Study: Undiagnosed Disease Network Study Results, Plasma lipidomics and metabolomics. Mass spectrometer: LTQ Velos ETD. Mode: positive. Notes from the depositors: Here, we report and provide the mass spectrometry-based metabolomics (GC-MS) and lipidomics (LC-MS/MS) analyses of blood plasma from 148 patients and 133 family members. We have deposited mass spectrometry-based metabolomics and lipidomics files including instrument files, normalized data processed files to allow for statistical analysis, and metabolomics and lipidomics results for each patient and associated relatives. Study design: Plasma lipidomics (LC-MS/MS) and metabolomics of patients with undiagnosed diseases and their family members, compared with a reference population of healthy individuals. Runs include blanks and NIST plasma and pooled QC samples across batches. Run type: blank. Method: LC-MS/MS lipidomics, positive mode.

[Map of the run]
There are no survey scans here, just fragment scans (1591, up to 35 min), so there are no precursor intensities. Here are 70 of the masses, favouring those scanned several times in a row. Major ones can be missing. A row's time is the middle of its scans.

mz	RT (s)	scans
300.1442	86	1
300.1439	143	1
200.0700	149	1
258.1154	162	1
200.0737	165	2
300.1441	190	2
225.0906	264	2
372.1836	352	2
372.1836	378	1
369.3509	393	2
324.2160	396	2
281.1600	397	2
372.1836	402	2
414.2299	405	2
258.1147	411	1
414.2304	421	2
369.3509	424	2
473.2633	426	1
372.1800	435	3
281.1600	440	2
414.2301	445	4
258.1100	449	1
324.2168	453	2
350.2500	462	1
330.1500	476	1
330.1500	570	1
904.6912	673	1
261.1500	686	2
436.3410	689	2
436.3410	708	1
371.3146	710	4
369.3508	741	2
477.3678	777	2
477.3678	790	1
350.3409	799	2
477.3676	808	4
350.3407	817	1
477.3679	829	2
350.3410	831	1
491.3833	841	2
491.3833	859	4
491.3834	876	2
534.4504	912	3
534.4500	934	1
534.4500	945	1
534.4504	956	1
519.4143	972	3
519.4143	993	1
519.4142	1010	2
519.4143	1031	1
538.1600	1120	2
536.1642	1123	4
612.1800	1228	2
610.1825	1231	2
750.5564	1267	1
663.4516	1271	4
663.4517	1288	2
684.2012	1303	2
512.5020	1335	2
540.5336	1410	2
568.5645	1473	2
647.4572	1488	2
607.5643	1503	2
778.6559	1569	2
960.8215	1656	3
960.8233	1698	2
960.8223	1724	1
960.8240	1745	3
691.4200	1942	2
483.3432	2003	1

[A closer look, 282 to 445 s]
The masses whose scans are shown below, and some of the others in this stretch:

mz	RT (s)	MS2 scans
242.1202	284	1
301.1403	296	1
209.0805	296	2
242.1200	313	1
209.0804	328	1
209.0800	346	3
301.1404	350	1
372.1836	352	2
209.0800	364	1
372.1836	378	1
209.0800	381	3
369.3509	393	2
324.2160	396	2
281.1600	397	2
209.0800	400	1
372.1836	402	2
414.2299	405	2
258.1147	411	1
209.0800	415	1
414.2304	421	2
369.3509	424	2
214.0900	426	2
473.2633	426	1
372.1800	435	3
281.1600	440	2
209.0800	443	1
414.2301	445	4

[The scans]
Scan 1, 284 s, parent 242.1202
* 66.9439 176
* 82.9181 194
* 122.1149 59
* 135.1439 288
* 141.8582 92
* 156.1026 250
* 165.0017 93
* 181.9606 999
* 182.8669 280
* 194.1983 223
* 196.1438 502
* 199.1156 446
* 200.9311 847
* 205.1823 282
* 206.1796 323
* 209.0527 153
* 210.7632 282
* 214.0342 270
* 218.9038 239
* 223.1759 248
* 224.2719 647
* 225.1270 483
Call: Mass differences fit HNCO to 199.1156. By mass alone: 156.1026 C8H14NO2+.

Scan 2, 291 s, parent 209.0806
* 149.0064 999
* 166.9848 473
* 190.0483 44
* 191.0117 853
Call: Tentative composition C11H13O4+. This scan alone may not settle the call. Much of the strong signal is not assigned to this ion.

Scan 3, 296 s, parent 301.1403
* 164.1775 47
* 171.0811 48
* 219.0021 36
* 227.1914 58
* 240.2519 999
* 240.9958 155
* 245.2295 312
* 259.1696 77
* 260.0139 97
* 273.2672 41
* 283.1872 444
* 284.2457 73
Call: Composition C16H22NaO4+; not identified further. Another ion of the same compound would help confirm this.

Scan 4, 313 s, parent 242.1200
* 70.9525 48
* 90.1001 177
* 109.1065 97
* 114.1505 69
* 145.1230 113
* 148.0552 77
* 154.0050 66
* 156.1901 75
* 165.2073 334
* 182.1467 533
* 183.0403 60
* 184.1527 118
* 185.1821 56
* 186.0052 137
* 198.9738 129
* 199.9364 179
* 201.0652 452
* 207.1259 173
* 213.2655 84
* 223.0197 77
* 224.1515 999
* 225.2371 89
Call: Tentative composition C12H20NO2S+. This scan alone may not settle the call. Much of the strong signal is not assigned to this ion.

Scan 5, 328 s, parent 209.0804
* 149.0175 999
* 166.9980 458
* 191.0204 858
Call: Tentative composition C11H13O4+. This scan alone may not settle the call. Much of the strong signal is not assigned to this ion.

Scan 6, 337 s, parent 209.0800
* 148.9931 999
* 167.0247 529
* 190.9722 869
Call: Tentative composition C11H13O4+. This scan alone may not settle the call. Much of the strong signal is not assigned to this ion.

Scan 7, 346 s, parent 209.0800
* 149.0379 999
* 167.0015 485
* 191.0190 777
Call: Tentative composition C11H13O4+. This scan alone may not settle the call. Much of the strong signal is not assigned to this ion.

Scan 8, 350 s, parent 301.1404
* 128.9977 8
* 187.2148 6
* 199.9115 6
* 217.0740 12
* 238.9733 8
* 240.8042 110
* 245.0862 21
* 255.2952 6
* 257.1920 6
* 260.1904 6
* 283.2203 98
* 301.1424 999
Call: Composition C16H22NaO4+; not identified further. Another ion of the same compound would help confirm this.

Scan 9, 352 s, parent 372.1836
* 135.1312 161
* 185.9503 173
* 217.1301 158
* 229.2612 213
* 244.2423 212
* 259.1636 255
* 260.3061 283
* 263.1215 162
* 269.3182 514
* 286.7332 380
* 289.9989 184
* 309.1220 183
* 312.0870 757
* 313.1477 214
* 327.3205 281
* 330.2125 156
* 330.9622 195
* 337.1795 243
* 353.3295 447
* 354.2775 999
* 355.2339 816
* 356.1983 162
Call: Unknown.

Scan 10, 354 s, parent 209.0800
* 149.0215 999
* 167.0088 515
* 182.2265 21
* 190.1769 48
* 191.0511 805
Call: Tentative composition C11H13O4+. This scan alone may not settle the call. Much of the strong signal is not assigned to this ion.

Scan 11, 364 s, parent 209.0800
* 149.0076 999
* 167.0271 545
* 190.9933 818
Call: Tentative composition C11H13O4+. This scan alone may not settle the call. Much of the strong signal is not assigned to this ion.

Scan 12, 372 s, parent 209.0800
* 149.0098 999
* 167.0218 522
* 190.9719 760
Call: Tentative composition C11H13O4+. This scan alone may not settle the call. Much of the strong signal is not assigned to this ion.

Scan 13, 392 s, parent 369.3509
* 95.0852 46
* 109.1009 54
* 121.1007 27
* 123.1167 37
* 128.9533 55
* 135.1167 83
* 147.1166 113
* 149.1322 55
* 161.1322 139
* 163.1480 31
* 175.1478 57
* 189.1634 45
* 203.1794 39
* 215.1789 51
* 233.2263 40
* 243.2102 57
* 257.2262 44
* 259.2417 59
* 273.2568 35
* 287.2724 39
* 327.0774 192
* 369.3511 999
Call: Tentatively Cholesterol, CC(C)CCCC(C)C1CCC2C3CC=C4CC(O)CCC4(C)C3CCC12C (C27H46O, [M+H-H2O]+). Confidence 0.60.
Peaks: 95.0852 = C7H11+ | 109.1009 = C8H13+ | 121.1007 = C9H13+ | 123.1167 = C9H15+ | 135.1167 = C10H15+ | 147.1166 = C11H15+ | 149.1322 = C11H17+ | 161.1322 = C12H17+ | 163.1480 = C12H19+ | 175.1478 = C13H19+ | 189.1634 = C14H21+ | 203.1794 = C15H23+ | 215.1789 = C16H23+ | 233.2263 = C17H29+ | 243.2102 = C18H27+ | 257.2262 = C19H29+ | 259.2417 = C19H31+ | 273.2568 = C20H33+ (loss of C7H12) | 287.2724 = C21H35+ (loss of C6H10) | 369.3511 = C27H45+ precursor
Chance of each structure for C27H46O [M+H-H2O]+: Cholesterol, CC(C)CCCC(C)C1CCC2C3CC=C4CC(O)CCC4(C)C3CCC12C (0.60) | something else (0.40)

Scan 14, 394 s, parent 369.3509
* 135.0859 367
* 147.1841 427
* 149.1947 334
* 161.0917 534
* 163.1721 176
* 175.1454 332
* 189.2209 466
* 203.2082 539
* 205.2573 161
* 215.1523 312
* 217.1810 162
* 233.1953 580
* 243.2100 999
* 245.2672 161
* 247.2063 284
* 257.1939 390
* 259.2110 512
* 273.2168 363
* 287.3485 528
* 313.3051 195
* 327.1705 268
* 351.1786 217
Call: Tentative composition C27H45+. Much of the strong signal is not assigned to this ion.

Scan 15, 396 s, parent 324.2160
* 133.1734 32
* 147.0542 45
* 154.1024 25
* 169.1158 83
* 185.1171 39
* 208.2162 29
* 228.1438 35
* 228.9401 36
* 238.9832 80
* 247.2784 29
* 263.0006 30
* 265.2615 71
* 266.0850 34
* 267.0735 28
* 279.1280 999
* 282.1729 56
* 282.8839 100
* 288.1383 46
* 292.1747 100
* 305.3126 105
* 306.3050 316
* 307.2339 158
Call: Tentative composition C18H30NO4+. Much of the strong signal is not assigned to this ion.

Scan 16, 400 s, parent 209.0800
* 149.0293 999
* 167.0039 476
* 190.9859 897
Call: Tentative composition C11H13O4+. This scan alone may not settle the call. Much of the strong signal is not assigned to this ion.

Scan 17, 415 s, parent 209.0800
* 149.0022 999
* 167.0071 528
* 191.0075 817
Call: Tentative composition C11H13O4+. Much of the strong signal is not assigned to this ion.

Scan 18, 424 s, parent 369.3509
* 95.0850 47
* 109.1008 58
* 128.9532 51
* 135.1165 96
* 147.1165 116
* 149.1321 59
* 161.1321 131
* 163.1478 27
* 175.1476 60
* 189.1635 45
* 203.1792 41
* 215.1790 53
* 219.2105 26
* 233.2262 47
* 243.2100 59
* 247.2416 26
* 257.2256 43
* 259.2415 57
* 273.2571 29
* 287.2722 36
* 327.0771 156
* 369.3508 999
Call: Tentatively Cholesterol, CC(C)CCCC(C)C1CCC2C3CC=C4CC(O)CCC4(C)C3CCC12C (C27H46O, [M+H-H2O]+). Confidence 0.61. Class: Steroids and steroid derivatives.
Peaks: 95.0850 = C7H11+ | 109.1008 = C8H13+ | 135.1165 = C10H15+ | 147.1165 = C11H15+ | 149.1321 = C11H17+ | 161.1321 = C12H17+ | 163.1478 = C12H19+ | 175.1476 = C13H19+ | 189.1635 = C14H21+ | 203.1792 = C15H23+ | 215.1790 = C16H23+ | 219.2105 = C16H27+ | 233.2262 = C17H29+ | 243.2100 = C18H27+ | 247.2416 = C18H31+ | 257.2256 = C19H29+ | 259.2415 = C19H31+ | 273.2571 = C20H33+ (loss of C7H12) | 287.2722 = C21H35+ (loss of C6H10) | 369.3508 = C27H45+ precursor
Chance of each structure for C27H46O [M+H-H2O]+: Cholesterol, CC(C)CCCC(C)C1CCC2C3CC=C4CC(O)CCC4(C)C3CCC12C (0.61) | something else (0.39)

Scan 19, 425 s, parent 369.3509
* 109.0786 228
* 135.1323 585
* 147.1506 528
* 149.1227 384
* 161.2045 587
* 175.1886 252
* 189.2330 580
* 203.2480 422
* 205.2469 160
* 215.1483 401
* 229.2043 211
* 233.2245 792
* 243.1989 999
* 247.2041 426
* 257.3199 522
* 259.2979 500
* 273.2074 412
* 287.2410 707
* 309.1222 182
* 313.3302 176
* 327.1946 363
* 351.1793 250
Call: Composition C27H45+; not identified further. This scan alone may not settle the call. Much of the strong signal is not assigned to this ion.

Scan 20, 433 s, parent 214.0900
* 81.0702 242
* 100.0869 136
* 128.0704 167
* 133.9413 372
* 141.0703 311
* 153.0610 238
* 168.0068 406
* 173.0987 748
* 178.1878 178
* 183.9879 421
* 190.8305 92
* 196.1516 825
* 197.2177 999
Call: By mass alone: 81.0702 C6H9+.

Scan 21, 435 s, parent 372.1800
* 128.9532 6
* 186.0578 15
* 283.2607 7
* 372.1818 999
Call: Composition C21H26NO5+; not identified further.

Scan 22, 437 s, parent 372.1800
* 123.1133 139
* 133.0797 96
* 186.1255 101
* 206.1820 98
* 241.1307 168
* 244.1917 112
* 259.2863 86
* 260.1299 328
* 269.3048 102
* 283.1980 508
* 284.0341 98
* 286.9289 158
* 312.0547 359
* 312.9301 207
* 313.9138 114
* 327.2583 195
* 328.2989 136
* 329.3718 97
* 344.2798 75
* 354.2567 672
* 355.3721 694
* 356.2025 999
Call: Tentative composition C21H26NO5+.

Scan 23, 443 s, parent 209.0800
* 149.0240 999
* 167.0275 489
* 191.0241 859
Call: Ion C11H13O4+, likely [M+H]+ of C11H12O4; structure open. Much of the strong signal is not assigned to this ion.

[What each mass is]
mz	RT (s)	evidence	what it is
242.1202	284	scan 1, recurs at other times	no label (perhaps background, or a peak's tail)
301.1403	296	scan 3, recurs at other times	probably C16H22NaO4+ (perhaps background, or a peak's tail)
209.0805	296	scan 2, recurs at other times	tentatively C11H13O4+ (the spectrum may be mixed) (perhaps background, or a peak's tail)
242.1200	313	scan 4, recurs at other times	tentatively C12H20NO2S+ (the spectrum may be mixed) (perhaps background, or a peak's tail)
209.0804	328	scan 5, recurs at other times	tentatively C11H13O4+ (the spectrum may be mixed) (perhaps background, or a peak's tail)
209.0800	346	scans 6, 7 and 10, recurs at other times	tentatively C11H13O4+ (the spectrum may be mixed) (perhaps background, or a peak's tail)
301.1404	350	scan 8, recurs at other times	probably C16H22NaO4+ (perhaps background, or a peak's tail)
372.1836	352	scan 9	no label
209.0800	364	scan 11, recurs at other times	tentatively C11H13O4+ (the spectrum may be mixed) (perhaps background, or a peak's tail)
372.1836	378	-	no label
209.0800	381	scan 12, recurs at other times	tentatively C11H13O4+ (the spectrum may be mixed) (perhaps background, or a peak's tail)
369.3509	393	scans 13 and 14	tentatively Cholesterol, C27H46O [M+H-H2O]+
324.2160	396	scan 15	tentatively C18H30NO4+ (the spectrum may be mixed)
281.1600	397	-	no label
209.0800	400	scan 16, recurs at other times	tentatively C11H13O4+ (the spectrum may be mixed) (perhaps background, or a peak's tail)
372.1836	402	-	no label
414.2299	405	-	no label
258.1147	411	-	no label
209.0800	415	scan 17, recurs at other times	tentatively C11H13O4+ (the spectrum may be mixed) (perhaps background, or a peak's tail)
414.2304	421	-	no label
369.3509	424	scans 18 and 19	tentatively Cholesterol, C27H46O [M+H-H2O]+
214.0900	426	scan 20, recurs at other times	no label (perhaps background, or a peak's tail)
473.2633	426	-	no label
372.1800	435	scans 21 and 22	probably C21H26NO5+
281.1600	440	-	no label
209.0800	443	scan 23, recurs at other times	probably C11H12O4 [M+H]+ (the spectrum may be mixed) (perhaps background, or a peak's tail)
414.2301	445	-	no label